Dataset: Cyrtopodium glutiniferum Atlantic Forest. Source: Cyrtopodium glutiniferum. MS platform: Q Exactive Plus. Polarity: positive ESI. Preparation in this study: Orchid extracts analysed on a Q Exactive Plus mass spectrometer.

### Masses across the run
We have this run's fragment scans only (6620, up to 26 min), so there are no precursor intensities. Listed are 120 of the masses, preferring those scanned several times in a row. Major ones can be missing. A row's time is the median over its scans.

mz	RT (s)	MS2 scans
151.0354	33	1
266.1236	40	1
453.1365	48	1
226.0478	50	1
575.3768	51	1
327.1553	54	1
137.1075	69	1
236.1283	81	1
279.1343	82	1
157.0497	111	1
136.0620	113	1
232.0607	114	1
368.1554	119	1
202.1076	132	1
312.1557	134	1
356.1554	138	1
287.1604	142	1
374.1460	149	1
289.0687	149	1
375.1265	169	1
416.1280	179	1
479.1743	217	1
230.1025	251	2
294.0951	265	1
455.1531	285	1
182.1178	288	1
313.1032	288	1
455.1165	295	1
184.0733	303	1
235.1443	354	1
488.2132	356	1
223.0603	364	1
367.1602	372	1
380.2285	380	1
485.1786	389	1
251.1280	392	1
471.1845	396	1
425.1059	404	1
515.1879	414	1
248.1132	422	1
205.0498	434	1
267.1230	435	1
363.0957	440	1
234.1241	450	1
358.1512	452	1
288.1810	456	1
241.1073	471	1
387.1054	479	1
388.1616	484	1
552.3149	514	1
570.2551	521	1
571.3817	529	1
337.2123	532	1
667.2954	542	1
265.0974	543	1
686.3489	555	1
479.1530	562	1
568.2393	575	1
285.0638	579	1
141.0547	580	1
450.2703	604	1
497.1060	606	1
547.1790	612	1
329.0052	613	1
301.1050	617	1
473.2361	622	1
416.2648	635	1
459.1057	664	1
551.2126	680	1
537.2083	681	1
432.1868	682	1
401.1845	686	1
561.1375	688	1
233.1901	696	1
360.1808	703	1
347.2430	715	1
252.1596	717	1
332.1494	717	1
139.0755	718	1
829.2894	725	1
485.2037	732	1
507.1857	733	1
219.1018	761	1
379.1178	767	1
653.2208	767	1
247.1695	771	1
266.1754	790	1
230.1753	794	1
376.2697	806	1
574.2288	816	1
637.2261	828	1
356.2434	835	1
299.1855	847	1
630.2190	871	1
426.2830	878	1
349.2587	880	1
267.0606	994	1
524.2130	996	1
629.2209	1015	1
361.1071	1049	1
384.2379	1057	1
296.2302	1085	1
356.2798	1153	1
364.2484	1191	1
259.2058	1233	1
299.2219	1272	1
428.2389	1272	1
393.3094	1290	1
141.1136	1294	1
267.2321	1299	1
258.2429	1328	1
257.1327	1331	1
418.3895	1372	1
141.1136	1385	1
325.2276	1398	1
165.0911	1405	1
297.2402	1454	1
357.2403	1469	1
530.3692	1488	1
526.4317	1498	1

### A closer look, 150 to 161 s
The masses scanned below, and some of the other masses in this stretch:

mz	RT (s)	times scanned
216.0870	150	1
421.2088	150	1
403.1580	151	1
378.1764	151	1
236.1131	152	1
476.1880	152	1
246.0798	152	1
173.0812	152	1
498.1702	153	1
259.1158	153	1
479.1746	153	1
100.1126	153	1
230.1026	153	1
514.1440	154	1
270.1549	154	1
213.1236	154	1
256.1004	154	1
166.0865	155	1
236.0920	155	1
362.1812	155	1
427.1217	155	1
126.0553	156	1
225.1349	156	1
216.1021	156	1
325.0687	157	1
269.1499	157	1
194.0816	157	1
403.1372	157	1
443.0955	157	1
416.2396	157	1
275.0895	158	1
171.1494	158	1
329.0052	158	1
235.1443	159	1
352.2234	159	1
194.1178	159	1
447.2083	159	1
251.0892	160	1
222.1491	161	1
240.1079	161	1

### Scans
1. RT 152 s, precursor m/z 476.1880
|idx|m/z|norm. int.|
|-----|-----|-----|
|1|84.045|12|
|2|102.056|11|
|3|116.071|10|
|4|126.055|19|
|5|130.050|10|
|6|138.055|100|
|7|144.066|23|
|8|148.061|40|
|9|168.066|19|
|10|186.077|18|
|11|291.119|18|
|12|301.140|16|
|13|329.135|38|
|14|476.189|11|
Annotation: Tentative: (anNAM)-Ae (C19H29N3O11, [M+H]+), CC(=O)NC1C2OCC(O2)C(O)C1OC(C)C(=O)NC(C)C(=O)NC(CCC(=O)O)C(=O)O, or a close isomer. Class: Carboxylic acids and derivatives.
Peaks: 102.056 C4H8NO2+ | 116.071 C5H10NO2+ | 126.055 C6H8NO2+ | 130.050 C5H8NO3+ | 138.055 C7H8NO2+ | 144.066 C6H10NO3+ | 148.061 C5H10NO4+ | 168.066 C8H10NO3+ | 186.077 C8H12NO4+ | 329.135 C14H21N2O7+ | 476.189 precursor

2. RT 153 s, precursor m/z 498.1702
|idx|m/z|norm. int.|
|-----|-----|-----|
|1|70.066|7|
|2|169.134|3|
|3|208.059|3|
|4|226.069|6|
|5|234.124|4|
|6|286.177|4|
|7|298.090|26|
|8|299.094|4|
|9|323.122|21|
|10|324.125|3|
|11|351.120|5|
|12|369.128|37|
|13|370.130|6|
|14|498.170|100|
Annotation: Appears at about the same time as scan 1, and together they fit one molecule, C19H29N3O11, as [M+H]+ there and [M+Na]+ here. [M+Na]+ of C19H29N3O11: (anNAM)-Ae, CC(=O)NC1C2OCC(O2)C(O)C1OC(C)C(=O)NC(C)C(=O)NC(CCC(=O)O)C(=O)O, or an isomer much like it. (p = 0.91). Likely class: Carboxylic acids and derivatives.
Peaks: 70.066 C4H8N+ | 169.134 C9H17N2O+ | 208.059 C8H11NNaO4+ | 286.177 C13H24N3O4+ | 323.122 C13H20N2NaO6+ | 351.120 C16H19N2O7+ | 369.128 C14H22N2NaO8+ | 498.170 precursor
Chance of each structure for C19H29N3O11 [M+Na]+: (anNAM)-Ae, CC(=O)NC1C2OCC(O2)C(O)C1OC(C)C(=O)NC(C)C(=O)NC(CCC(=O)O)C(=O)O (43%) | other (57%)

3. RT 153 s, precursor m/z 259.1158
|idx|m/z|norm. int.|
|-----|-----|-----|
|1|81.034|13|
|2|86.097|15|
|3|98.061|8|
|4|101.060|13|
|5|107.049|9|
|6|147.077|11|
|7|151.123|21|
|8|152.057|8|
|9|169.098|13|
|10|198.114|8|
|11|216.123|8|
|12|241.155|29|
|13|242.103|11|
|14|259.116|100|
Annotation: Fragments with one fitting formula: 169.098 C8H13N2O2+, 151.123 C9H15N2+, 107.049 C7H7O+, 101.060 C5H9O2+, 98.061 C5H8NO+, 86.097 C5H12N+, 81.034 C5H5O+. Often a marker: 86.097 (leucine or isoleucine immonium); isomers are possible.

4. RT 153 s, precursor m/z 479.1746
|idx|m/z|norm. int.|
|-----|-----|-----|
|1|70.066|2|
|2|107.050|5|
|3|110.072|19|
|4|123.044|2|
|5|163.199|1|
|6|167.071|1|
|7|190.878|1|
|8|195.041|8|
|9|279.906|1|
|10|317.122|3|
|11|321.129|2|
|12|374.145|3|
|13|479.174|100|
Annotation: Precursor loses C6H10O5 to 317.122. Fragments with one fitting formula: 123.044 C7H7O2+, 110.072 C5H8N3+, 107.050 C7H7O+. Often a marker: 110.072 (histidine immonium); isomers are possible.

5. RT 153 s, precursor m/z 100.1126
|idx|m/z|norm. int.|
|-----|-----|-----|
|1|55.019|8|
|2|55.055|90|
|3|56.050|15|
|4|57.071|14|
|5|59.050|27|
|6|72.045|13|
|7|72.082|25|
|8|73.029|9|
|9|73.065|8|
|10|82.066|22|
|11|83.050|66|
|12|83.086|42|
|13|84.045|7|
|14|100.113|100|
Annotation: Likely formula C6H13N ([M+H]+, ion C6H14N+). (p = 0.96).
Peaks: 55.055 C4H7+ (loss of C2H7N) | 56.050 C3H6N+ (loss of C3H8) | 57.071 C4H9+ (loss of C2H5N) | 72.082 C4H10N+ (loss of C2H4) | 83.086 C6H11+ (loss of NH3) | 100.113 precursor

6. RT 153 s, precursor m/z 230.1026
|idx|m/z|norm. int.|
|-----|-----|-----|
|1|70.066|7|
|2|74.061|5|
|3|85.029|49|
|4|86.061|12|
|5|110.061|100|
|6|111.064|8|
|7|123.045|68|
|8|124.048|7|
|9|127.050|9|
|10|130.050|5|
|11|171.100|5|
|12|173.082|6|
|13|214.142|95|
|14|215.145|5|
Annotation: Best ion formula, uncertain: C10H16NO5+. (p = 0.63).
Peaks: 70.066 C4H8N+ | 74.061 C3H8NO+ | 85.029 C4H5O2+ | 86.061 C4H8NO+ | 110.061 C6H8NO+ | 123.045 C7H7O2+ | 130.050 C5H8NO3+ | 173.082 C8H13O4+ (loss of C2H3NO)

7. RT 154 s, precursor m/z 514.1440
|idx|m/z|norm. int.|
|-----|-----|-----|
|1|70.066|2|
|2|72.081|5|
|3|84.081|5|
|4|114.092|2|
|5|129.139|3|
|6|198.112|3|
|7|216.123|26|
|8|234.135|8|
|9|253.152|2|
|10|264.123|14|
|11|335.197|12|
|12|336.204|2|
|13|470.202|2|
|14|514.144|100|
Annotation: Appears at about the same time as scan 2, and the two masses fit one molecule, C19H29N3O11, as [M+Na]+ there and [M+K]+ here. [M+K]+ of C19H29N3O11; a weak lead is (anNAM)-Ae, CC(=O)NC1C2OCC(O2)C(O)C1OC(C)C(=O)NC(C)C(=O)NC(CCC(=O)O)C(=O)O or something close to it. (p = 0.51). Likely class: Carboxylic acids and derivatives. This ion alone may not settle the call.
Peaks: 70.066 C4H8N+ | 72.081 C4H10N+ | 84.081 C5H10N+ | 114.092 C6H12NO+ | 129.139 C7H17N2+ | 216.123 C10H18NO4+ | 234.135 C10H20NO5+ | 514.144 precursor

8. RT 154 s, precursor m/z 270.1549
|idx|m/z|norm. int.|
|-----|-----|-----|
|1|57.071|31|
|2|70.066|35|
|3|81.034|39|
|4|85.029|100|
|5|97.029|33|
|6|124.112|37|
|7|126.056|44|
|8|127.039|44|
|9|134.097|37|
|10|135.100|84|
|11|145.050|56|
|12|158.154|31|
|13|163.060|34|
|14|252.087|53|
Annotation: Best ion formula, uncertain: C10H24NO7+. This ion alone may not settle the call. (p = 0.88).
Peaks: 57.071 C4H9+ | 81.034 C5H5O+ | 85.029 C4H5O2+ | 97.029 C5H5O2+ | 127.039 C6H7O3+ | 145.050 C6H9O4+ | 158.154 C9H20NO+

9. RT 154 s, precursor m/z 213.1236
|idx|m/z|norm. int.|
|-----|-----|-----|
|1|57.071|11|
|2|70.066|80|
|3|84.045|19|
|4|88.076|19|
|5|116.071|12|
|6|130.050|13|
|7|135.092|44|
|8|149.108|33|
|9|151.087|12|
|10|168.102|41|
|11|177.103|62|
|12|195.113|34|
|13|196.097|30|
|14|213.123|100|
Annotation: Ion formula C10H17N2O3+; adduct and structure open. (p = 0.99).
Peaks: 57.071 C4H9+ | 70.066 C4H8N+ | 84.045 C4H6NO+ | 88.076 C4H10NO+ | 116.071 C5H10NO2+ (loss of C5H7NO) | 130.050 C5H8NO3+ (loss of C5H9N) | 135.092 C8H11N2+ (loss of C2H6O3) | 149.108 C9H13N2+ (loss of CH2O2 + H2O) | 151.087 C8H11N2O+ (loss of C2H6O2) | 168.102 C9H14NO2+ (loss of CH3NO) | 177.103 C10H13N2O+ (loss of 2 H2O) | 195.113 C10H15N2O2+ (loss of H2O) | 196.097 C10H14NO3+ (loss of NH3) | 213.123 precursor

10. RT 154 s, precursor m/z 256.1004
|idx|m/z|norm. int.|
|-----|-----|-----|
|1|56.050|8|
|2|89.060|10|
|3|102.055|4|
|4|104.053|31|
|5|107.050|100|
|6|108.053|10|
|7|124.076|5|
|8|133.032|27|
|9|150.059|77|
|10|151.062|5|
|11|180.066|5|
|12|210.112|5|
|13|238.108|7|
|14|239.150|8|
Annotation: Likely formula C12H17NO3S ([M+H]+, ion C12H18NO3S+). (p = 0.97). Likely class: Carboxylic acids and derivatives.
Peaks: 56.050 C3H6N+ | 102.055 C4H8NO2+ | 104.053 C4H10NS+ | 107.050 C7H7O+ | 124.076 C7H10NO+ | 133.032 C5H9O2S+ | 150.059 C5H12NO2S+ | 180.066 C9H10NO3+ (loss of C3H8S) | 210.112 C11H16NO3+ (loss of CH2S)

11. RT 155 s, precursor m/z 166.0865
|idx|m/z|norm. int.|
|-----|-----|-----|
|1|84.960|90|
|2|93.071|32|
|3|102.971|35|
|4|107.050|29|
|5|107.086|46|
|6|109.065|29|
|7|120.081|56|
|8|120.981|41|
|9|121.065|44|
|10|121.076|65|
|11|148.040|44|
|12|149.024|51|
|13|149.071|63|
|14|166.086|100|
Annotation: Likely formula C9H11NO2 ([M+H]+, ion C9H12NO2+).

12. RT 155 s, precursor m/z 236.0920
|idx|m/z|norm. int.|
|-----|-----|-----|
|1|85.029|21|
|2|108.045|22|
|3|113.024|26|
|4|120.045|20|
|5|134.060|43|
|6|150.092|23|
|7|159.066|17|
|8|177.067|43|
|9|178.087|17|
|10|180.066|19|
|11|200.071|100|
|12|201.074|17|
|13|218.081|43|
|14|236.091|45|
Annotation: Likely formula C12H13NO4 ([M+H]+, ion C12H14NO4+). (p = 0.92).
Peaks: 85.029 C4H5O2+ | 108.045 C6H6NO+ | 113.024 C5H5O3+ | 120.045 C7H6NO+ | 134.060 C8H8NO+ | 150.092 C9H12NO+ (loss of C3H2O3) | 159.066 C7H11O4+ (loss of C5H3N) | 178.087 C10H12NO2+ (loss of C2H2O2) | 180.066 C9H10NO3+ (loss of C3H4O) | 200.071 C12H10NO2+ (loss of 2 H2O) | 218.081 C12H12NO3+ (loss of H2O) | 236.091 precursor

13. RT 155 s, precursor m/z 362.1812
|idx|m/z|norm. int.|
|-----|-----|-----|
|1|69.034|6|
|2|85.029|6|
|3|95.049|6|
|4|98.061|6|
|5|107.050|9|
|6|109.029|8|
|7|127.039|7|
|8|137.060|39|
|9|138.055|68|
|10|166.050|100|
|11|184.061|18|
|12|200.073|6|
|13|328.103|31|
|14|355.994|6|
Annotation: Fragments with one fitting formula: 138.055 C7H8NO2+, 109.029 C6H5O2+, 107.050 C7H7O+, 98.061 C5H8NO+, 95.049 C6H7O+, 85.029 C4H5O2+, 69.034 C4H5O+.

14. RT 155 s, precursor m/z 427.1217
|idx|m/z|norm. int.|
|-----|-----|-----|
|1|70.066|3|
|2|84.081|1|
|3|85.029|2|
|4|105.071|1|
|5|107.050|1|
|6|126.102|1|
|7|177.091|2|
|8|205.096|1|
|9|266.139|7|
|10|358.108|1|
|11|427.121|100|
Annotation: Fragments with one fitting formula: 105.071 C8H9+, 85.029 C4H5O2+, 84.081 C5H10N+, 70.066 C4H8N+. Often a marker: 84.081 (lysine or pipecolate immonium), 70.066 (proline immonium); isomers are possible.

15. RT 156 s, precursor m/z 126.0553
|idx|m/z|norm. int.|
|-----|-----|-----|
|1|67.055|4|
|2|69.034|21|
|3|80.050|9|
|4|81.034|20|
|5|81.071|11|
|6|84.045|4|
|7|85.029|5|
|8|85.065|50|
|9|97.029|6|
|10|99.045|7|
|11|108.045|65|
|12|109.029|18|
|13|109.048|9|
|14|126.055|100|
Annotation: Best ion formula, uncertain: C6H8NO2+. This ion alone may not settle the call. (p = 0.86).
Peaks: 67.055 C5H7+ (loss of CHNO2) | 69.034 C4H5O+ (loss of C2H3NO) | 80.050 C5H6N+ (loss of CH2O2) | 81.034 C5H5O+ (loss of CH3NO) | 84.045 C4H6NO+ (loss of C2H2O) | 85.029 C4H5O2+ (loss of C2H3N) | 97.029 C5H5O2+ (loss of CH3N) | 99.045 C5H7O2+ (loss of HCN) | 108.045 C6H6NO+ (loss of H2O) | 109.029 C6H5O2+ (loss of NH3) | 126.055 precursor

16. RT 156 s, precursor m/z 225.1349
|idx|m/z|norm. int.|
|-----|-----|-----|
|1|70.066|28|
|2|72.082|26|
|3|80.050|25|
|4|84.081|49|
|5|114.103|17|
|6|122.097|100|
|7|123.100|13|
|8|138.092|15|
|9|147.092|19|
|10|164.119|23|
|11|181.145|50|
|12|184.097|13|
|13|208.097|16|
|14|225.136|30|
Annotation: Best ion formula, uncertain: C10H17N4O2+. The call may need more than this one scan. (p = 0.82).
Peaks: 70.066 C4H8N+ | 72.082 C4H10N+ | 80.050 C5H6N+ | 84.081 C5H10N+ | 114.103 C5H12N3+ | 122.097 C8H12N+ | 138.092 C8H12NO+ (loss of C2H5N3O) | 147.092 C9H11N2+ (loss of CH6N2O2) | 164.119 C9H14N3+ (loss of CH3NO2) | 181.145 C9H17N4+ (loss of CO2) | 225.136 precursor

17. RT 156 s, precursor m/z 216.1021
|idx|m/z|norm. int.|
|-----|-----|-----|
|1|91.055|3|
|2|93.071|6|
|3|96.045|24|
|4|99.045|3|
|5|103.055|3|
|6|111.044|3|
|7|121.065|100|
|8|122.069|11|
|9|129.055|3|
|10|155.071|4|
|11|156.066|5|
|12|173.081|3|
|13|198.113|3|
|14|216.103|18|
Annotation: Likely formula C13H13NO2 ([M+H]+, ion C13H14NO2+). (p = 0.77).
Peaks: 93.071 C7H9+ | 96.045 C5H6NO+ | 121.065 C8H9O+ (loss of C5H5NO) | 216.103 precursor

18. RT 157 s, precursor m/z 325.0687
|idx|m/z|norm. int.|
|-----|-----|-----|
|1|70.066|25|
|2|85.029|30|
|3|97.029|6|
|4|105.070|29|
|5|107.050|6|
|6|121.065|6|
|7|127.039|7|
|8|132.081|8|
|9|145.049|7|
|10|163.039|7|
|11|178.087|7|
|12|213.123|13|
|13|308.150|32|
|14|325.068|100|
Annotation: Fragments with one fitting formula: 132.081 C9H10N+, 127.039 C6H7O3+, 121.065 C8H9O+, 107.050 C7H7O+, 105.070 C8H9+, 97.029 C5H5O2+, 85.029 C4H5O2+.

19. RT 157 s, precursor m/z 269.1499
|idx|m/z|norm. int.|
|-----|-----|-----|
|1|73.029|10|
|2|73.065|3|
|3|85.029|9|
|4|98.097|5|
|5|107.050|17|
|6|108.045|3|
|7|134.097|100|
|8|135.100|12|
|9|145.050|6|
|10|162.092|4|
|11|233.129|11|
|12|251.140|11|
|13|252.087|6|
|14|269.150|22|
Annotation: Best ion formula, uncertain: C13H21N2O4+. (p = 0.77).
Peaks: 73.029 C3H5O2+ | 85.029 C4H5O2+ | 98.097 C6H12N+ | 107.050 C7H7O+ | 134.097 C9H12N+ | 145.050 C6H9O4+ | 233.129 C13H17N2O2+ (loss of 2 H2O) | 251.140 C13H19N2O3+ (loss of H2O) | 269.150 precursor

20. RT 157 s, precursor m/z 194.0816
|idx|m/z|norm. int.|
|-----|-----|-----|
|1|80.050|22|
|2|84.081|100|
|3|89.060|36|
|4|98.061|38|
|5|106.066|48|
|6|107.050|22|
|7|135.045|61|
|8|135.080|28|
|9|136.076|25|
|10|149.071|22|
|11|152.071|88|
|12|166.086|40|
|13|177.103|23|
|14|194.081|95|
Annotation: Likely formula C10H11NO3 ([M+H]+, ion C10H12NO3+). (p = 0.82).
Peaks: 80.050 C5H6N+ | 89.060 C4H9O2+ | 98.061 C5H8NO+ (loss of C5H4O2) | 106.066 C7H8N+ (loss of C3H4O3) | 107.050 C7H7O+ (loss of C3H5NO2) | 135.045 C8H7O2+ (loss of C2H5NO) | 135.080 C9H11O+ (loss of CHNO2) | 136.076 C8H10NO+ (loss of C2H2O2) | 152.071 C8H10NO2+ (loss of C2H2O) | 166.086 C9H12NO2+ (loss of CO) | 194.081 precursor

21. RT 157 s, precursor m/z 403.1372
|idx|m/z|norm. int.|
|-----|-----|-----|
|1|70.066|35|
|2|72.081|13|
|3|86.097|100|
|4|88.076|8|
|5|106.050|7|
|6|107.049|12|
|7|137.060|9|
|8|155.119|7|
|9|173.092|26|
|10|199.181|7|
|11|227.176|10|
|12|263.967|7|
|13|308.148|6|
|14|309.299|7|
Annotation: Fragments with one fitting formula: 107.049 C7H7O+, 106.050 C3H8NO3+, 88.076 C4H10NO+, 86.097 C5H12N+, 72.081 C4H10N+, 70.066 C4H8N+. Often a marker: 86.097 (leucine or isoleucine immonium), 70.066 (proline immonium); isomers are possible.

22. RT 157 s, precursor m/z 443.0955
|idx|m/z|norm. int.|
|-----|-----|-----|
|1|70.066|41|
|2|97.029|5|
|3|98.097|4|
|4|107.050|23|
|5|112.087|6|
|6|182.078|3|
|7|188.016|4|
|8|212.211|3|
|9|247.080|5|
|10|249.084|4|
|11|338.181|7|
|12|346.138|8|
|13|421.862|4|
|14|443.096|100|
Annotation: Fragments with one fitting formula: 112.087 C5H10N3+, 107.050 C7H7O+, 98.097 C6H12N+, 97.029 C5H5O2+, 70.066 C4H8N+. Often a marker: 70.066 (proline immonium); isomers are possible.

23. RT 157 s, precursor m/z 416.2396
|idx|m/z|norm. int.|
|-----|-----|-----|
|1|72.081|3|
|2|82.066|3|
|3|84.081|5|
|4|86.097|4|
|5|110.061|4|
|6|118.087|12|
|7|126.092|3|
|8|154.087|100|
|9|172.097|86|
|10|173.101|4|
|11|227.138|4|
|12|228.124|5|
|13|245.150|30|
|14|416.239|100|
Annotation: Ranked ion formulas (unconfirmed): C19H34N3O7+ 0.55. If right, neutral C19H33N3O7, [M+H]+. Under C19H34N3O7+: peaks explained: 245.150 C11H21N2O4+, 228.124 C11H18NO4+, 172.097 C8H14NO3+, 154.087 C8H12NO2+, 118.087 C5H12NO2+, 86.097 C5H12N+, 84.081 C5H10N+.

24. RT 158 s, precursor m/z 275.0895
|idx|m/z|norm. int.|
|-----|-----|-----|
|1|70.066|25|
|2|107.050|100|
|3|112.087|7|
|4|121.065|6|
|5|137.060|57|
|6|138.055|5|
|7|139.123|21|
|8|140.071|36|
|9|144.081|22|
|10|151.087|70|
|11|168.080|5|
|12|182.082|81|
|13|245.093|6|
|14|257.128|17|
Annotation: Fragments with one fitting formula: 151.087 C8H11N2O+, 144.081 C10H10N+, 138.055 C7H8NO2+, 121.065 C8H9O+, 112.087 C5H10N3+, 107.050 C7H7O+.

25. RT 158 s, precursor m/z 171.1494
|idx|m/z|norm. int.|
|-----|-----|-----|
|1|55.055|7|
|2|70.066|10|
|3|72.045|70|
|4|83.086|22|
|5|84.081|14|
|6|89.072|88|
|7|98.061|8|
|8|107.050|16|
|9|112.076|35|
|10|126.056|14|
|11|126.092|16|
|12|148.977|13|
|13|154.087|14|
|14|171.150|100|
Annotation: Likely formula C9H18N2O ([M+H]+, ion C9H19N2O+). (p = 0.96).
Peaks: 55.055 C4H7+ | 70.066 C4H8N+ | 72.045 C3H6NO+ (loss of C6H13N) | 83.086 C6H11+ (loss of C3H8N2O) | 84.081 C5H10N+ (loss of C4H9NO) | 89.072 C3H9N2O+ (loss of C6H10) | 98.061 C5H8NO+ (loss of C4H11N) | 112.076 C6H10NO+ (loss of C3H9N) | 126.092 C7H12NO+ (loss of C2H7N) | 171.150 precursor

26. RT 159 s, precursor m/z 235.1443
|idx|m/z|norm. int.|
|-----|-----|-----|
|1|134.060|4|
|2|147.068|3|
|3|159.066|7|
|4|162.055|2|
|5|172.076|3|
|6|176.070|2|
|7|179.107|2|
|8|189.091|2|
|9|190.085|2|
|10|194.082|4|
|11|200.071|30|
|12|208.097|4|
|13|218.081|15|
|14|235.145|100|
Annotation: Ion formula C13H19N2O2+; adduct and structure open. This ion alone may not settle the call.

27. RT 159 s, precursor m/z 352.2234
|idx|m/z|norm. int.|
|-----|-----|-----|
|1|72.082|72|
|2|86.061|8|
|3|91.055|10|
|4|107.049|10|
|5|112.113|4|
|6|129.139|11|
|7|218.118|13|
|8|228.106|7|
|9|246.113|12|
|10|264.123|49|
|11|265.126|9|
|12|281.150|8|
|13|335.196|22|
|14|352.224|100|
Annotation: Likely formula C18H29N3O4 ([M+H]+, ion C18H30N3O4+). (p = 0.98).
Peaks: 72.082 C4H10N+ | 86.061 C4H8NO+ | 91.055 C7H7+ | 107.049 C7H7O+ | 112.113 C7H14N+ | 129.139 C7H17N2+ | 218.118 C13H16NO2+ | 264.123 C14H18NO4+ (loss of C4H12N2) | 281.150 C14H21N2O4+ (loss of C4H9N) | 352.224 precursor

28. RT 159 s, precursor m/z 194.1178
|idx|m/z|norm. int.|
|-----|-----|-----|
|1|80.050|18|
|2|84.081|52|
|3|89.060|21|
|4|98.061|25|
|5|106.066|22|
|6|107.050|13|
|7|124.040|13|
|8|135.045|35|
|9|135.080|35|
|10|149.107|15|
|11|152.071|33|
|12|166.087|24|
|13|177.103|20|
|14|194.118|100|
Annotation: Likely formula C11H15NO2 ([M+H]+, ion C11H16NO2+). (p = 0.88).
Peaks: 80.050 C5H6N+ | 84.081 C5H10N+ | 98.061 C5H8NO+ (loss of C6H8O) | 106.066 C7H8N+ (loss of C4H8O2) | 107.050 C7H7O+ (loss of C4H9NO) | 124.040 C6H6NO2+ (loss of C5H10) | 135.045 C8H7O2+ (loss of C3H9N) | 135.080 C9H11O+ (loss of C2H5NO) | 152.071 C8H10NO2+ (loss of C3H6) | 166.087 C9H12NO2+ (loss of C2H4) | 194.118 precursor

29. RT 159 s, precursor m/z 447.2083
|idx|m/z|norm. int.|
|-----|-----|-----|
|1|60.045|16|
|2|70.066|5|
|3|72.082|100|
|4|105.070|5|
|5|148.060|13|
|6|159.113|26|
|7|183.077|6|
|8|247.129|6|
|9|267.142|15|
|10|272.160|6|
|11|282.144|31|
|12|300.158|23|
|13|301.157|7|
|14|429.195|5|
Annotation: Likely formula C18H30N4O9 ([M+H]+, ion C18H31N4O9+). (p = 0.97). Likely class: Carboxylic acids and derivatives.
Peaks: 60.045 C2H6NO+ | 70.066 C4H8N+ | 72.082 C4H10N+ | 105.070 C8H9+ | 148.060 C5H10NO4+ | 159.113 C7H15N2O2+ | 183.077 C8H11N2O3+ | 247.129 C10H19N2O5+ | 300.158 C13H22N3O5+
Chance of each structure for C18H30N4O9 [M+H]+: CC(=O)NC(C)C(=O)NC(CO)C(=O)NC(C(=O)NC(CCC(=O)O)C(=O)O)C(C)C (in silico) (14%) | other (86%)

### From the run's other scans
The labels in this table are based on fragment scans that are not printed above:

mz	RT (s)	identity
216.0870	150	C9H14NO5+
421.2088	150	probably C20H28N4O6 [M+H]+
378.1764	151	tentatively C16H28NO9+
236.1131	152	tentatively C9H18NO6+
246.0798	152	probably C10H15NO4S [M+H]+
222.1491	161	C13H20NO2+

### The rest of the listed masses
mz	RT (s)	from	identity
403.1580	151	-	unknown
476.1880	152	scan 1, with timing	probably [M+H]+ of the molecule that gives 498.1702 ((anNAM)-Ae or an isomer)
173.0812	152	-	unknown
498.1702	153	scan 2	(anNAM)-Ae or an isomer, C19H29N3O11 [M+Na]+
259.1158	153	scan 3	unknown
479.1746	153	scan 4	unknown
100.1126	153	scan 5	probably C6H13N [M+H]+
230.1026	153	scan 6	tentatively C10H16NO5+
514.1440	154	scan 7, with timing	probably [M+K]+ of the molecule that gives 498.1702 ((anNAM)-Ae or an isomer)
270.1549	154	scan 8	tentatively C10H24NO7+
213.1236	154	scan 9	C10H17N2O3+
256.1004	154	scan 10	probably C12H17NO3S [M+H]+
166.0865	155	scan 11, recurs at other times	probably C9H11NO2 [M+H]+ (perhaps background, or a peak's tail)
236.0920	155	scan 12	probably C12H13NO4 [M+H]+
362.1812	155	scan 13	unknown
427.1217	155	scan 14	unknown
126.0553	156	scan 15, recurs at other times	tentatively C6H8NO2+ (perhaps background, or a peak's tail)
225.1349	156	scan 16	tentatively C10H17N4O2+
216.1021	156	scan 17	probably C13H13NO2 [M+H]+
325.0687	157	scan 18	unknown
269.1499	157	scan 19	tentatively C13H21N2O4+
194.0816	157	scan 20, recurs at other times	probably C10H11NO3 [M+H]+ (perhaps background, or a peak's tail)
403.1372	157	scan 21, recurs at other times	unknown (perhaps background, or a peak's tail)
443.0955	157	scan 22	unknown
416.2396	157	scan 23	unknown
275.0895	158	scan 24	unknown
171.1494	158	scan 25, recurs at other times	probably C9H18N2O [M+H]+ (perhaps background, or a peak's tail)
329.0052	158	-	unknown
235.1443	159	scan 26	probably C13H19N2O2+
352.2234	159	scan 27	probably C18H29N3O4 [M+H]+
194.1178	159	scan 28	probably C11H15NO2 [M+H]+
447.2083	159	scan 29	probably C18H30N4O9 [M+H]+
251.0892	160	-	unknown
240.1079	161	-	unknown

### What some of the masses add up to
- At 153 s, 3 masses probably come from one molecule, (anNAM)-Ae or an isomer (C19H29N3O11): 498.1702 [M+Na]+, 476.1880 [M+H]+ and 514.1440 [M+K]+.